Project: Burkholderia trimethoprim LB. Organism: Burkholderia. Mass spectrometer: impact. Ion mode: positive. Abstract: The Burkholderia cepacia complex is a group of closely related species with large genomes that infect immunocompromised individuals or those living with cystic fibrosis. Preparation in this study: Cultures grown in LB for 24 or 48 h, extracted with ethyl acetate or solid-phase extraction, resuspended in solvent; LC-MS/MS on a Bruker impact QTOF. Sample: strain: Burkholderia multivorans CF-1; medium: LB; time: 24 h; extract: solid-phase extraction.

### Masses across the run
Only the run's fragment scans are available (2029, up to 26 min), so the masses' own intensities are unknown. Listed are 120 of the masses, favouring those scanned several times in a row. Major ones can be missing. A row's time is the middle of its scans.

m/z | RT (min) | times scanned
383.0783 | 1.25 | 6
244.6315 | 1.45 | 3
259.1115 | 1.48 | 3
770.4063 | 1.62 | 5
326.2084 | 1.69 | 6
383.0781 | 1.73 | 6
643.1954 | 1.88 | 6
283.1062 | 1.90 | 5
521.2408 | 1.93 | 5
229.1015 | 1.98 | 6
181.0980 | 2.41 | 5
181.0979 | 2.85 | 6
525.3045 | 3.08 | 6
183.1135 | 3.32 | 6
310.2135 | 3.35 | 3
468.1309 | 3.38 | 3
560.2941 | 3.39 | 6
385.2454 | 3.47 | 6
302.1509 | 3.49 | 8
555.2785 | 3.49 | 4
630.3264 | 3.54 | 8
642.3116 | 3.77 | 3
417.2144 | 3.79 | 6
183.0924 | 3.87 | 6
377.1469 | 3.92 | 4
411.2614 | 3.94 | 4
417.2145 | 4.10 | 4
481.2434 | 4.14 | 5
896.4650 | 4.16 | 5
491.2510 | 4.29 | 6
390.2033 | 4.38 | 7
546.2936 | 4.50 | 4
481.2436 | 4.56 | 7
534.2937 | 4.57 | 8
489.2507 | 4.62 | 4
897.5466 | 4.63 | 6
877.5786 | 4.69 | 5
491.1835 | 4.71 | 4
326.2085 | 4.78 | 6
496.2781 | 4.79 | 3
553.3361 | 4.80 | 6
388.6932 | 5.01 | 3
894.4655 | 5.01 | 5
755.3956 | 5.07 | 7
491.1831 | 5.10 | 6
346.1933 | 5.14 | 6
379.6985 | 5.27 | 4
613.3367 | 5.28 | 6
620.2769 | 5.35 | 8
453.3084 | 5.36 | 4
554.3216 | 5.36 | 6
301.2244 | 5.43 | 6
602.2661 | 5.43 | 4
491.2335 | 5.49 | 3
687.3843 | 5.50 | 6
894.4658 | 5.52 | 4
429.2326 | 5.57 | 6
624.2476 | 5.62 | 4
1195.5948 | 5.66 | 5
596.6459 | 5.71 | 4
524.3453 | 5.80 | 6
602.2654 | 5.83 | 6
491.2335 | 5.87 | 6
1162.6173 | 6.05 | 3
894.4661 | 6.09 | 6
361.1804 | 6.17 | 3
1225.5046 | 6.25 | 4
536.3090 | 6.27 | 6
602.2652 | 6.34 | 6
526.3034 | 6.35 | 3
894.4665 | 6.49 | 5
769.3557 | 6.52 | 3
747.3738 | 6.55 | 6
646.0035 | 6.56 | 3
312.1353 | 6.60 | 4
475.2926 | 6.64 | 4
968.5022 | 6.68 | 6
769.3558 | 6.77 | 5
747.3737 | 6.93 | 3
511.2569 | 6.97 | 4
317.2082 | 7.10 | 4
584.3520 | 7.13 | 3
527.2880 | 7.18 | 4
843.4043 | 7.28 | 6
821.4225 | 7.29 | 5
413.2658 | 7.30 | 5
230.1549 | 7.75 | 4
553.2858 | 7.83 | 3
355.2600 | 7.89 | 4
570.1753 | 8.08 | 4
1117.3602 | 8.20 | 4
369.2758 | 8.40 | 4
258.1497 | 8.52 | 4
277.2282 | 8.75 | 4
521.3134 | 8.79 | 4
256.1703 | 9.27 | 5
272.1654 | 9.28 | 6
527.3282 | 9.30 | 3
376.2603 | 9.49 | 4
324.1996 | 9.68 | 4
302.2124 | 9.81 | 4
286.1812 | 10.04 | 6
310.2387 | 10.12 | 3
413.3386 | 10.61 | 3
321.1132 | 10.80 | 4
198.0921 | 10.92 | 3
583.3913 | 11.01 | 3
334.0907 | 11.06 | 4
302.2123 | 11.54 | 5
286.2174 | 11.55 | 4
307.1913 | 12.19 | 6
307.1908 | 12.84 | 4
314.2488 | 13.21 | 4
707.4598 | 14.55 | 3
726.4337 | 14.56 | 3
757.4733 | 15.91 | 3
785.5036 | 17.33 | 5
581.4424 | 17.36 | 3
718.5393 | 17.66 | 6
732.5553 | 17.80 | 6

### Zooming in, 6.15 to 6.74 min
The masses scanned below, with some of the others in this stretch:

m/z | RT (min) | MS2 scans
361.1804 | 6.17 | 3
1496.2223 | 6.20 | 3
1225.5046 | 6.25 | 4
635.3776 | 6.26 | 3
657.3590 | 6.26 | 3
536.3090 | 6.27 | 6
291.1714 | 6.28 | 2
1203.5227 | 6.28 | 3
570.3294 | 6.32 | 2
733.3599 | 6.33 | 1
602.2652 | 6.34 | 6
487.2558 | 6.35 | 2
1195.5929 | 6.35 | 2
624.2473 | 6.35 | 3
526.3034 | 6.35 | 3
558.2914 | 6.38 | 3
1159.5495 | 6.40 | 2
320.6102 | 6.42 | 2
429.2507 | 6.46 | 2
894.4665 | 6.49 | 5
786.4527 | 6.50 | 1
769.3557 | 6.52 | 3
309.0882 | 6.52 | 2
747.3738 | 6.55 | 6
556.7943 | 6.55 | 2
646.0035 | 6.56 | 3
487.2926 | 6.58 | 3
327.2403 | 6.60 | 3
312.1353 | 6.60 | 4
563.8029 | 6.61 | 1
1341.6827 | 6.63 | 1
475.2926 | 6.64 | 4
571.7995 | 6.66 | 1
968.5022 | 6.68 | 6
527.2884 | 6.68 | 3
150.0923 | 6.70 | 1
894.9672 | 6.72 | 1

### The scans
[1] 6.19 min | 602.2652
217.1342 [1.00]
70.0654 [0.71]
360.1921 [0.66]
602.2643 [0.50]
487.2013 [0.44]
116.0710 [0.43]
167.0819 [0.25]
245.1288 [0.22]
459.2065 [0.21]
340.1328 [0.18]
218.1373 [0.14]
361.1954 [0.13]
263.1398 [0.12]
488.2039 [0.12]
C29H40N5O7S+; most likely C29H39N5O7S as [M+H]+. No structure assigned.
Fragment ions: 602.2643 = C29H40N5O7S+ precursor; 487.2013 = C24H31N4O5S+; 459.2065 = C23H31N4O4S+; 340.1328 = C15H22N3O4S+; 263.1398 = C14H19N2O3+; 245.1288 = C14H17N2O2+; 217.1342 = C13H17N2O+; 167.0819 = C8H11N2O2+; 116.0710 = C5H10NO2+; 70.0654 = C4H8N+
Possible structures for C29H39N5O7S [M+H]+ (probability): CSCCC(NC(=O)C1CCC(=O)N1)C(=O)N1CCCC1C(=O)NC(Cc1ccccc1)C(=O)N1CCCC1C(=O)O (in silico), p=17%; not listed, p=83%

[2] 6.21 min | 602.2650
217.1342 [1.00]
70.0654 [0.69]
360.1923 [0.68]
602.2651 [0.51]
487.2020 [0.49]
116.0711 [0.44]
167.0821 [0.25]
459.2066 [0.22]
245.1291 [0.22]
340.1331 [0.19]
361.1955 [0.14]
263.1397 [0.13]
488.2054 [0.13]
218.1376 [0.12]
C29H40N5O7S+; most likely C29H39N5O7S as [M+H]+. No structure assigned.
Fragment ions: 602.2651 = C29H40N5O7S+ precursor; 487.2020 = C24H31N4O5S+; 459.2066 = C23H31N4O4S+; 340.1331 = C15H22N3O4S+; 263.1397 = C14H19N2O3+; 245.1291 = C14H17N2O2+; 217.1342 = C13H17N2O+; 167.0821 = C8H11N2O2+; 116.0711 = C5H10NO2+; 70.0654 = C4H8N+
Possible structures for C29H39N5O7S [M+H]+ (probability): CSCCC(NC(=O)C1CCC(=O)N1)C(=O)N1CCCC1C(=O)NC(Cc1ccccc1)C(=O)N1CCCC1C(=O)O (in silico), p=17%; not listed, p=83%

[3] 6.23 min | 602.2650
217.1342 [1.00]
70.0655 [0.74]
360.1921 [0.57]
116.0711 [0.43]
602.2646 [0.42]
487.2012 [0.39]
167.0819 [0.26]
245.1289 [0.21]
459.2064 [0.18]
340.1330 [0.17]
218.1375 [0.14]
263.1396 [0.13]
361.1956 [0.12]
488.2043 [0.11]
C29H40N5O7S+; most likely C29H39N5O7S as [M+H]+. No structure assigned. Class: Polypeptides.
Fragment ions: 602.2646 = C29H40N5O7S+ precursor; 487.2012 = C24H31N4O5S+; 459.2064 = C23H31N4O4S+; 340.1330 = C15H22N3O4S+; 263.1396 = C14H19N2O3+; 245.1289 = C14H17N2O2+; 217.1342 = C13H17N2O+; 167.0819 = C8H11N2O2+; 116.0711 = C5H10NO2+; 70.0655 = C4H8N+
Possible structures for C29H39N5O7S [M+H]+ (probability): CSCCC(NC(=O)C1CCC(=O)N1)C(=O)N1CCCC1C(=O)NC(Cc1ccccc1)C(=O)N1CCCC1C(=O)O (in silico), p=17%; not listed, p=83%

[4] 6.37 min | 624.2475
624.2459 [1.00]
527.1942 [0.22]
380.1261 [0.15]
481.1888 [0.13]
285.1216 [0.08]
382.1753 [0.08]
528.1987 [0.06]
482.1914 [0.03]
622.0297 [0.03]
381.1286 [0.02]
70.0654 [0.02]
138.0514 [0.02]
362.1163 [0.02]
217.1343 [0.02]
Comes out with scan 1, and the two masses fit one molecule, C29H39N5O7S, as [M+H]+ there and [M+Na]+ here. The ion is then C29H39N5NaO7S+.
Fragment ions: 624.2459 = C29H39N5NaO7S+ precursor; 527.1942 = C24H32N4NaO6S+ (loss of C5H7NO); 481.1888 = C23H30N4NaO4S+; 285.1216 = C14H18N2NaO3+; 217.1343 = C13H17N2O+; 70.0654 = C4H8N+
Possible structures for C29H39N5O7S [M+Na]+ (probability): CSCCC(NC(=O)C1CCC(=O)N1)C(=O)N1CCCC1C(=O)NC(Cc1ccccc1)C(=O)N1CCCC1C(=O)O (in silico), p=15%; not listed, p=85%

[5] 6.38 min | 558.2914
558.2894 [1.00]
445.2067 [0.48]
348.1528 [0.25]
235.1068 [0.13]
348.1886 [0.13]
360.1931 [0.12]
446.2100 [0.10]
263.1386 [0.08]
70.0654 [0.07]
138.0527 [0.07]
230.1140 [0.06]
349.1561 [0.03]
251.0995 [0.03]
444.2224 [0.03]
C26H41N5NaO7+; most likely C26H41N5O7 as [M+Na]+. No structure assigned.
Fragment ions: 558.2894 = C26H41N5NaO7+ precursor; 445.2067 = C20H30N4NaO6+; 444.2224 = C20H31N5NaO5+; 348.1886 = C13H26N5O6+; 263.1386 = C12H17N5O2+•; 251.0995 = C7H15N4O6+; 230.1140 = C9H16N3O4+; 138.0527 = C5H9NNaO2+; 70.0654 = C4H8N+
Possible structures for C26H41N5O7 [M+Na]+ (probability): CCC(C)C(NC(=O)C1CCCN1C(=O)C1CCCN1C(=O)C(NC(=O)C1CCC(=O)N1)C(C)C)C(=O)O (in silico), p=9%; CC(C)CC(NC(=O)C1CCCN1C(=O)C1CCCN1C(=O)C(NC(=O)C1CCC(=O)N1)C(C)C)C(=O)O (in silico), p=4%; not listed, p=87%

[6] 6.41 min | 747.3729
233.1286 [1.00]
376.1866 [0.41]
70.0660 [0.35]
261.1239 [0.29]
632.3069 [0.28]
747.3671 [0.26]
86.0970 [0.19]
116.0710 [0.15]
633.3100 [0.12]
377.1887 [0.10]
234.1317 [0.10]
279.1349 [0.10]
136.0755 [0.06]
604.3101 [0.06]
C39H51N6O9+; most likely C39H50N6O9 as [M+H]+. No structure assigned.
Fragment ions: 747.3671 = C39H51N6O9+ precursor; 279.1349 = C14H19N2O4+; 261.1239 = C14H17N2O3+; 233.1286 = C13H17N2O2+; 136.0755 = C8H10NO+; 116.0710 = C5H10NO2+; 86.0970 = C5H12N+; 70.0660 = C4H8N+
Possible structures for C39H50N6O9 [M+H]+ (probability): CC(C)CC(NC(=O)C(Cc1ccccc1)NC(=O)C1CCC(=O)N1)C(=O)N1CCCC1C(=O)NC(Cc1ccc(O)cc1)C(=O)N1CCCC1C(=O)O (in silico), p=16%; not listed, p=84%

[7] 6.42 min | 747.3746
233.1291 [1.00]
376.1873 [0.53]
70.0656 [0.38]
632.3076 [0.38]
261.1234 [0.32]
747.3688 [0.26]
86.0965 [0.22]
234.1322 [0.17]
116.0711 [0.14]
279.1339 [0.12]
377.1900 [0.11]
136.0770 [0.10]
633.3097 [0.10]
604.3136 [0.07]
C39H51N6O9+; most likely C39H50N6O9 as [M+H]+. No structure assigned. Class: Polypeptides.
Fragment ions: 747.3688 = C39H51N6O9+ precursor; 632.3076 = C34H42N5O7+; 604.3136 = C33H42N5O6+; 376.1873 = C19H26N3O5+; 279.1339 = C14H19N2O4+; 261.1234 = C14H17N2O3+; 233.1291 = C13H17N2O2+; 116.0711 = C5H10NO2+; 86.0965 = C5H12N+; 70.0656 = C4H8N+
Possible structures for C39H50N6O9 [M+H]+ (probability): CC(C)CC(NC(=O)C(Cc1ccccc1)NC(=O)C1CCC(=O)N1)C(=O)N1CCCC1C(=O)NC(Cc1ccc(O)cc1)C(=O)N1CCCC1C(=O)O (in silico), p=16%; not listed, p=84%

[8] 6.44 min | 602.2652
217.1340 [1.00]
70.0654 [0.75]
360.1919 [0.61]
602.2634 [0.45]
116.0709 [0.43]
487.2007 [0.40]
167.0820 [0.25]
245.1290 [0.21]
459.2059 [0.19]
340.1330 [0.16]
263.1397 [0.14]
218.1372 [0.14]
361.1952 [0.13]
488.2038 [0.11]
C29H40N5O7S+; most likely C29H39N5O7S as [M+H]+. No structure assigned.
Fragment ions: 602.2634 = C29H40N5O7S+ precursor; 487.2007 = C24H31N4O5S+; 459.2059 = C23H31N4O4S+; 340.1330 = C15H22N3O4S+; 263.1397 = C14H19N2O3+; 245.1290 = C14H17N2O2+; 217.1340 = C13H17N2O+; 167.0820 = C8H11N2O2+; 116.0709 = C5H10NO2+; 70.0654 = C4H8N+
Possible structures for C29H39N5O7S [M+H]+ (probability): CSCCC(NC(=O)C1CCC(=O)N1)C(=O)N1CCCC1C(=O)NC(Cc1ccccc1)C(=O)N1CCCC1C(=O)O (in silico), p=17%; not listed, p=83%

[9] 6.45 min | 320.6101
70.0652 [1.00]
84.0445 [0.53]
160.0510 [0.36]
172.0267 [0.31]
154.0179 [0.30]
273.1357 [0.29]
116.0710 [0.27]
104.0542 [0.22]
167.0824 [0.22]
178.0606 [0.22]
Small ions: 116.0710 C5H10NO2+, 84.0445 C4H6NO+, 70.0652 C4H8N+. Often a marker: 84.0445 (glutamate or glutamine fragment), 70.0652 (proline immonium); isomers are possible.

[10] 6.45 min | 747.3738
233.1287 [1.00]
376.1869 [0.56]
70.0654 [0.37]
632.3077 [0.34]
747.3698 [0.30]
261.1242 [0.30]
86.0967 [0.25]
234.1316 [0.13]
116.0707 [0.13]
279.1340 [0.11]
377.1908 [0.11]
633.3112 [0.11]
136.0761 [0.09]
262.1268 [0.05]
C39H51N6O9+; most likely C39H50N6O9 as [M+H]+. No structure assigned.
Fragment ions: 747.3698 = C39H51N6O9+ precursor; 632.3077 = C34H42N5O7+; 376.1869 = C19H26N3O5+; 279.1340 = C14H19N2O4+; 261.1242 = C14H17N2O3+; 233.1287 = C13H17N2O2+; 136.0761 = C8H10NO+; 116.0707 = C5H10NO2+; 86.0967 = C5H12N+; 70.0654 = C4H8N+
Possible structures for C39H50N6O9 [M+H]+ (probability): CC(C)CC(NC(=O)C(Cc1ccccc1)NC(=O)C1CCC(=O)N1)C(=O)N1CCCC1C(=O)NC(Cc1ccc(O)cc1)C(=O)N1CCCC1C(=O)O (in silico), p=16%; not listed, p=84%

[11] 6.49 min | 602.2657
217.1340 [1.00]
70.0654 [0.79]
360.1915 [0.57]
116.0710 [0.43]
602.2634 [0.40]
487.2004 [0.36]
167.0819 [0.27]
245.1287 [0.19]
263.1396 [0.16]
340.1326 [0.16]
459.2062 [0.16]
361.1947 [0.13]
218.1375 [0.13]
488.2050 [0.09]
C29H40N5O7S+; most likely C29H39N5O7S as [M+H]+. No structure assigned. Class: Polypeptides.
Fragment ions: 602.2634 = C29H40N5O7S+ precursor; 459.2062 = C23H31N4O4S+; 340.1326 = C15H22N3O4S+; 263.1396 = C14H19N2O3+; 245.1287 = C14H17N2O2+; 217.1340 = C13H17N2O+; 167.0819 = C8H11N2O2+; 116.0710 = C5H10NO2+; 70.0654 = C4H8N+
Possible structures for C29H39N5O7S [M+H]+ (probability): CSCCC(NC(=O)C1CCC(=O)N1)C(=O)N1CCCC1C(=O)NC(Cc1ccccc1)C(=O)N1CCCC1C(=O)O (in silico), p=17%; not listed, p=83%

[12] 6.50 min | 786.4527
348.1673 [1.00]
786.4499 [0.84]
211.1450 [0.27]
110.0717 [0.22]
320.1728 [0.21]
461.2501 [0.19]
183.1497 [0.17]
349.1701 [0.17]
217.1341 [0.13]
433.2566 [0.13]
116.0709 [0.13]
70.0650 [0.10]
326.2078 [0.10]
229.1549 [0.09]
C38H60N9O9+; most likely C38H59N9O9 as [M+H]+. No structure assigned.
Fragment ions: 786.4499 = C38H60N9O9+ precursor; 461.2501 = C21H37N2O9+; 348.1673 = C16H22N5O4+; 326.2078 = C16H28N3O4+; 320.1728 = C15H22N5O3+; 229.1549 = C11H21N2O3+; 217.1341 = C13H17N2O+; 211.1450 = C11H19N2O2+; 183.1497 = C10H19N2O+; 116.0709 = C5H10NO2+; 110.0717 = C5H8N3+; 70.0650 = C4H8N+

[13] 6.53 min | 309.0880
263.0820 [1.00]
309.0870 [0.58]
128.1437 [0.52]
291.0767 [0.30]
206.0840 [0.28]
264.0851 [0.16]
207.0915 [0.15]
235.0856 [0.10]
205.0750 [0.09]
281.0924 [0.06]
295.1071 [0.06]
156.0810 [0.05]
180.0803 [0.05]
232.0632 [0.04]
C17H13N2O4+; most likely C17H12N2O4 as [M+H]+. No structure assigned. Class: Harmala alkaloids.
Fragment ions: 309.0870 = C17H13N2O4+ precursor; 291.0767 = C17H11N2O3+ (loss of H2O); 281.0924 = C16H13N2O3+ (loss of CO); 263.0820 = C16H11N2O2+ (loss of CH2O2); 207.0915 = C14H11N2+; 206.0840 = C14H10N2+•; 180.0803 = C13H10N+; 156.0810 = C11H10N+
Possible structures for C17H12N2O4 [M+H]+ (probability): Flazin, O=C(O)c1cc2c([nH]c3ccccc32)c(-c2ccc(CO)o2)n1, p=47%; Chaetominedione, O=c1[nH]c(=O)c(-c2ccc(CO)o2)c2[nH]c3ccccc3cc1-2, p=10%; O=C(O)c1cccc2[nH]c(C=Cc3ccc4c(c3)OOC4)nc12, p=8%; O=C1c2ncccc2-c2[nH]c(=O)c3cc(CO)c(CO)cc3c21, p=3%; not listed, p=32%

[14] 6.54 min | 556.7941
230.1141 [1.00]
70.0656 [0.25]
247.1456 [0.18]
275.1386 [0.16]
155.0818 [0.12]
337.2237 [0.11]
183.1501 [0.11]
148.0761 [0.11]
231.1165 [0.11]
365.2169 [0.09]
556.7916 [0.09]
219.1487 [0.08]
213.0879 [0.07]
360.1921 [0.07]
Small ions: 155.0818 C7H11N2O2+, 70.0656 C4H8N+. Often a marker: 70.0656 (proline immonium); isomers are possible.

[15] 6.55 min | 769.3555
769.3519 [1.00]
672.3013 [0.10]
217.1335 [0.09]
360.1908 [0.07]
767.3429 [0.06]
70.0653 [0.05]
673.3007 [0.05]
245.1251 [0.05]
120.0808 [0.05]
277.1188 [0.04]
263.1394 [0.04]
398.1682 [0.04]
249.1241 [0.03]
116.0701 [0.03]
Elutes with scan 6, and together they fit one molecule, C39H50N6O9, as [M+H]+ there and [M+Na]+ here. The ion is then C39H50N6NaO9+.
Fragment ions: 769.3519 = C39H50N6NaO9+ precursor; 672.3013 = C34H43N5NaO8+ (loss of C5H7NO); 398.1682 = C16H24N5O7+; 360.1908 = C17H27N3NaO4+; 263.1394 = C14H19N2O3+; 249.1241 = C13H17N2O3+; 245.1251 = C9H17N4O4+; 217.1335 = C13H17N2O+; 120.0808 = C8H10N+; 116.0701 = C5H10NO2+; 70.0653 = C4H8N+

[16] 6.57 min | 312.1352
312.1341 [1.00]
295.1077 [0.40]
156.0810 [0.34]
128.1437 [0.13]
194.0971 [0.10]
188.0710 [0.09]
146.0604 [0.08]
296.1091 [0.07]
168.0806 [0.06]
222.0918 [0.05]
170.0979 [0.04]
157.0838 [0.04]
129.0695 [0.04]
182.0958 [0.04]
Ion formula C17H18N3O3+; adduct and structure open.
Fragment ions: 312.1341 = C17H18N3O3+ precursor; 295.1077 = C17H15N2O3+ (loss of NH3); 222.0918 = C15H12NO+ (loss of C2H6N2O2); 194.0971 = C14H12N+; 188.0710 = C11H10NO2+; 168.0806 = C12H10N+; 156.0810 = C11H10N+; 146.0604 = C9H8NO+; 129.0695 = C10H9+

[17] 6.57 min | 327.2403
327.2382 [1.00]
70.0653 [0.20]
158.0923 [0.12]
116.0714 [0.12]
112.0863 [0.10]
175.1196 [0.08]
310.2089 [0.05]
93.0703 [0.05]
C16H31N4O3+; most likely C16H30N4O3 as [M+H]+. No structure assigned.
Fragment ions: 327.2382 = C16H31N4O3+ precursor; 175.1196 = C6H15N4O2+; 158.0923 = C6H12N3O2+; 116.0714 = C5H10NO2+; 112.0863 = C5H10N3+; 93.0703 = C7H9+; 70.0653 = C4H8N+

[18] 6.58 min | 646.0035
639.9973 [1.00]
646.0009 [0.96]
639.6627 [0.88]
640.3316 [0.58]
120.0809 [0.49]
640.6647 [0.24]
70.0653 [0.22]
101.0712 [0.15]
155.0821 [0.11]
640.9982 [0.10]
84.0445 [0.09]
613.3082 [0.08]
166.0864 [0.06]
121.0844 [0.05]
Small ions: 155.0821 C7H11N2O2+, 120.0809 C8H10N+, 101.0712 C4H9N2O+, 84.0445 C4H6NO+, 70.0653 C4H8N+. Often a marker: 120.0809 (phenylalanine immonium), 70.0653 (proline immonium); isomers are possible.

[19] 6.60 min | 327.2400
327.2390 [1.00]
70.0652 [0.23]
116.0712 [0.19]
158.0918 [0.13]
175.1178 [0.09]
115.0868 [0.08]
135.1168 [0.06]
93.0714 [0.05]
C16H31N4O3+; most likely C16H30N4O3 as [M+H]+. No structure assigned. Class: Carboxylic acids and derivatives.
Fragment ions: 327.2390 = C16H31N4O3+ precursor; 158.0918 = C6H12N3O2+; 135.1168 = C10H15+; 116.0712 = C5H10NO2+; 115.0868 = C5H11N2O+; 70.0652 = C4H8N+

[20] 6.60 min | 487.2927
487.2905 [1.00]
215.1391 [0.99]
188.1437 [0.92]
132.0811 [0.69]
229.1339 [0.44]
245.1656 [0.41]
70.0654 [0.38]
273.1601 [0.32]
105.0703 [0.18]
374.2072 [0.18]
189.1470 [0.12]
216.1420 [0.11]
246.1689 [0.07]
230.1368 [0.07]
C26H39N4O5+; most likely C26H38N4O5 as [M+H]+. No structure assigned.
Fragment ions: 487.2905 = C26H39N4O5+ precursor; 374.2072 = C20H28N3O4+; 273.1601 = C16H21N2O2+; 245.1656 = C15H21N2O+; 229.1339 = C14H17N2O+; 215.1391 = C10H19N2O3+; 188.1437 = C13H18N+; 132.0811 = C9H10N+; 105.0703 = C8H9+; 70.0654 = C4H8N+

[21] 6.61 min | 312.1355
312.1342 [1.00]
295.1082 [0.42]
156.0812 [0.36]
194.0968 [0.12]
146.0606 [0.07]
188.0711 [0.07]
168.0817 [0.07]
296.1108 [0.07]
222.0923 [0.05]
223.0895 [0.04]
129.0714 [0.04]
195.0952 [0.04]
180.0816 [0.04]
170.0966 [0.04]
Ion formula C17H18N3O3+; adduct and structure open.
Fragment ions: 312.1342 = C17H18N3O3+ precursor; 295.1082 = C17H15N2O3+ (loss of NH3); 222.0923 = C15H12NO+ (loss of C2H6N2O2); 194.0968 = C14H12N+; 188.0711 = C11H10NO2+; 180.0816 = C13H10N+; 170.0966 = C12H12N+; 168.0817 = C12H10N+; 156.0812 = C11H10N+; 146.0606 = C9H8NO+

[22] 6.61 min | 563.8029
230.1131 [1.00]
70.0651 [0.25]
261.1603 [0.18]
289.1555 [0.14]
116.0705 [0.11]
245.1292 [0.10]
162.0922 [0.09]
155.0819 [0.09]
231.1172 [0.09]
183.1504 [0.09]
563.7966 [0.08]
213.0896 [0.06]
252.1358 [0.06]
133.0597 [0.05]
Small ions: 155.0819 C7H11N2O2+, 116.0705 C5H10NO2+, 70.0651 C4H8N+. Often a marker: 70.0651 (proline immonium); isomers are possible.

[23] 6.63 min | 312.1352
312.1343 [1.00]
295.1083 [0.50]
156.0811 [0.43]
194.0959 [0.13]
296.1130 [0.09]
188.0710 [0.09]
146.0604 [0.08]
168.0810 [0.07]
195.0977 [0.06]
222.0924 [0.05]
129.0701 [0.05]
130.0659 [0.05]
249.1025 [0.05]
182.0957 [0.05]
Ion formula C17H18N3O3+; adduct and structure open.
Fragment ions: 312.1343 = C17H18N3O3+ precursor; 295.1083 = C17H15N2O3+ (loss of NH3); 249.1025 = C16H13N2O+ (loss of CH5NO2); 222.0924 = C15H12NO+ (loss of C2H6N2O2); 188.0710 = C11H10NO2+; 168.0810 = C12H10N+; 156.0811 = C11H10N+; 146.0604 = C9H8NO+; 130.0659 = C9H8N+; 129.0701 = C10H9+

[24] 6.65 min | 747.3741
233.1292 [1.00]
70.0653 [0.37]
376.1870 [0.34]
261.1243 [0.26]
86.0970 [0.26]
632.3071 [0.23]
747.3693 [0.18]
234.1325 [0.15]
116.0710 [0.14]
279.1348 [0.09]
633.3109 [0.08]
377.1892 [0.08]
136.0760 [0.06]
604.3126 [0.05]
C39H51N6O9+; most likely C39H50N6O9 as [M+H]+. No structure assigned.
Fragment ions: 747.3693 = C39H51N6O9+ precursor; 604.3126 = C33H42N5O6+; 376.1870 = C19H26N3O5+; 279.1348 = C14H19N2O4+; 261.1243 = C14H17N2O3+; 233.1292 = C13H17N2O2+; 136.0760 = C8H10NO+; 116.0710 = C5H10NO2+; 86.0970 = C5H12N+; 70.0653 = C4H8N+
Possible structures for C39H50N6O9 [M+H]+ (probability): CC(C)CC(NC(=O)C(Cc1ccccc1)NC(=O)C1CCC(=O)N1)C(=O)N1CCCC1C(=O)NC(Cc1ccc(O)cc1)C(=O)N1CCCC1C(=O)O (in silico), p=16%; not listed, p=84%

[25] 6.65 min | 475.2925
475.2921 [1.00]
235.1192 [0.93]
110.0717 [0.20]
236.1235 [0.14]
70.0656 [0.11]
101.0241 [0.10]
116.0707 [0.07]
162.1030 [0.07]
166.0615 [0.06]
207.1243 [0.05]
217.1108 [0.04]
Small ions: 162.1030 C9H12N3+, 116.0707 C5H10NO2+, 110.0717 C5H8N3+, 70.0656 C4H8N+. Often a marker: 110.0717 (histidine immonium); isomers are possible. Ranked ion formulas (unconfirmed): C25H39N4O5+, score 0.09.

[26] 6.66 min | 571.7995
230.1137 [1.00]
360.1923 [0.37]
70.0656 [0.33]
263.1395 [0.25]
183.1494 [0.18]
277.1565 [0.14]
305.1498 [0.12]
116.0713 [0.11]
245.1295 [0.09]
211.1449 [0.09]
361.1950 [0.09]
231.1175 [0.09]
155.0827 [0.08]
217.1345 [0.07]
Small ions: 116.0713 C5H10NO2+, 70.0656 C4H8N+. Often a marker: 70.0656 (proline immonium); isomers are possible.

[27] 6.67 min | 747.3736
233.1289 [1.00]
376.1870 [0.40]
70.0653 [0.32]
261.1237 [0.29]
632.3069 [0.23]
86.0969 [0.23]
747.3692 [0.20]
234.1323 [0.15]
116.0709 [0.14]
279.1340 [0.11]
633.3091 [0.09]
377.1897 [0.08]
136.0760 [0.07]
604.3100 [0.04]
C39H51N6O9+; most likely C39H50N6O9 as [M+H]+. No structure assigned.
Fragment ions: 747.3692 = C39H51N6O9+ precursor; 376.1870 = C19H26N3O5+; 279.1340 = C14H19N2O4+; 261.1237 = C14H17N2O3+; 233.1289 = C13H17N2O2+; 136.0760 = C8H10NO+; 116.0709 = C5H10NO2+; 86.0969 = C5H12N+; 70.0653 = C4H8N+
Possible structures for C39H50N6O9 [M+H]+ (probability): CC(C)CC(NC(=O)C(Cc1ccccc1)NC(=O)C1CCC(=O)N1)C(=O)N1CCCC1C(=O)NC(Cc1ccc(O)cc1)C(=O)N1CCCC1C(=O)O (in silico), p=16%; not listed, p=84%

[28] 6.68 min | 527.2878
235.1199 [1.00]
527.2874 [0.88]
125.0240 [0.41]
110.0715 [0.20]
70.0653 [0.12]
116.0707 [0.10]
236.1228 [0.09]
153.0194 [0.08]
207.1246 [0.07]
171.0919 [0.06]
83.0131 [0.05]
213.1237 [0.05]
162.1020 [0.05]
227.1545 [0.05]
Small ions: 171.0919 C11H11N2+, 125.0240 C6H5O3+, 116.0707 C5H10NO2+, 110.0715 C5H8N3+, 83.0131 C4H3O2+, 70.0653 C4H8N+. Often a marker: 110.0715 (histidine immonium); isomers are possible.

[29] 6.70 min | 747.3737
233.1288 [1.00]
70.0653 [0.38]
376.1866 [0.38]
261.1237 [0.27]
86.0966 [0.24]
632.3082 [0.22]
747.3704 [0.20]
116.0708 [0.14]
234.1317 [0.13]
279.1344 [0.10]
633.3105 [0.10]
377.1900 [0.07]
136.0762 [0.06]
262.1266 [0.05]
C39H51N6O9+; most likely C39H50N6O9 as [M+H]+. No structure assigned.
Fragment ions: 747.3704 = C39H51N6O9+ precursor; 632.3082 = C34H42N5O7+; 376.1866 = C19H26N3O5+; 279.1344 = C14H19N2O4+; 261.1237 = C14H17N2O3+; 233.1288 = C13H17N2O2+; 136.0762 = C8H10NO+; 116.0708 = C5H10NO2+; 86.0966 = C5H12N+; 70.0653 = C4H8N+
Possible structures for C39H50N6O9 [M+H]+ (probability): CC(C)CC(NC(=O)C(Cc1ccccc1)NC(=O)C1CCC(=O)N1)C(=O)N1CCCC1C(=O)NC(Cc1ccc(O)cc1)C(=O)N1CCCC1C(=O)O (in silico), p=16%; not listed, p=84%

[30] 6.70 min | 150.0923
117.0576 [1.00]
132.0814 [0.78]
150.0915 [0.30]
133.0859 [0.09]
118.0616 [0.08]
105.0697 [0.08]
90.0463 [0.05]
C9H12NO+; most likely C9H11NO as [M+H]+. No structure assigned.
Fragment ions: 150.0915 = C9H12NO+ precursor; 132.0814 = C9H10N+ (loss of H2O); 117.0576 = C8H7N+•; 105.0697 = C8H9+ (loss of CH3NO)
Possible structures for C9H11NO [M+H]+ (probability): Cathinone, CC(N)C(=O)c1ccccc1, p=31%; 2-amino-1-(4-methylphenyl)ethanone, Cc1ccc(C(=O)CN)cc1, p=5%; 2-(methylamino)-1-phenylethanone, CNCC(=O)c1ccccc1, p=4%; not listed, p=60%

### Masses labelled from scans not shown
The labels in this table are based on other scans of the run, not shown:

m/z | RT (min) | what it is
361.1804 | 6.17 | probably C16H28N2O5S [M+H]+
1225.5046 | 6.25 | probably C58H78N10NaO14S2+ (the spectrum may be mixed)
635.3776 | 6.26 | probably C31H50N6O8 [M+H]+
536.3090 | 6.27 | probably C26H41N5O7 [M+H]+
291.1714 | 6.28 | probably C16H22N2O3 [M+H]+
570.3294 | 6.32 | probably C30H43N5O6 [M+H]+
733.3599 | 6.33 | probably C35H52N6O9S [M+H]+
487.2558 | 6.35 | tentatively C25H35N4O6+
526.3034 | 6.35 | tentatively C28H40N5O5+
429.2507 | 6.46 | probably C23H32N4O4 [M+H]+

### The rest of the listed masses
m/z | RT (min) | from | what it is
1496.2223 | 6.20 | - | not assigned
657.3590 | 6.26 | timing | probably [M+Na]+ of the molecule that gives 635.3776 (C31H50N6O8)
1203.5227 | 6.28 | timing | probably [2M+H]+ of the molecule that gives 602.2652 (C29H39N5O7S)
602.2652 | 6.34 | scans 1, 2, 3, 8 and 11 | probably C29H39N5O7S [M+H]+
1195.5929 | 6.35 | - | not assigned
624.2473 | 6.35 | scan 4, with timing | probably [M+Na]+ of the molecule that gives 602.2652 (C29H39N5O7S)
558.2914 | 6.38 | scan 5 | probably C26H41N5O7 [M+Na]+
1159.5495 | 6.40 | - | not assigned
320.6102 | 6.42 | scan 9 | not assigned
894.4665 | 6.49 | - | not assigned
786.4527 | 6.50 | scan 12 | probably C38H59N9O9 [M+H]+
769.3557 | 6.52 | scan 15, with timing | probably [M+Na]+ of the molecule that gives 747.3738 (C39H50N6O9)
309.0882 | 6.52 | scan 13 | probably C17H12N2O4 [M+H]+
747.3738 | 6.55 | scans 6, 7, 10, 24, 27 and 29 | probably C39H50N6O9 [M+H]+
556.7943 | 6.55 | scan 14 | not assigned
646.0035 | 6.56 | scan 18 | not assigned
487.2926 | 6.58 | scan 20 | probably C26H38N4O5 [M+H]+
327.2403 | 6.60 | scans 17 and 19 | probably C16H30N4O3 [M+H]+
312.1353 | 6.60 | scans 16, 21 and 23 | C17H18N3O3+
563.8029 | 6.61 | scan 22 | not assigned
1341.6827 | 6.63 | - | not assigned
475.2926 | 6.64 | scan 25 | not assigned
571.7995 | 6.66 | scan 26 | not assigned
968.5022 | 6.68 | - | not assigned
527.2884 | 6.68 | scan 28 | not assigned
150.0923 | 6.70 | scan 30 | probably C9H11NO [M+H]+
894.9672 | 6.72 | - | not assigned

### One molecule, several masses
- At 6.26 min, 2 masses probably come from one molecule, C31H50N6O8: 635.3776 [M+H]+ and 657.3590 [M+Na]+.
- At 6.34 min, 3 masses probably come from one molecule, C29H39N5O7S: 602.2652 [M+H]+, 624.2473 [M+Na]+ and 1203.5227 [2M+H]+.
- At 6.55 min, 2 masses probably come from one molecule, C39H50N6O9: 747.3738 [M+H]+ and 769.3557 [M+Na]+.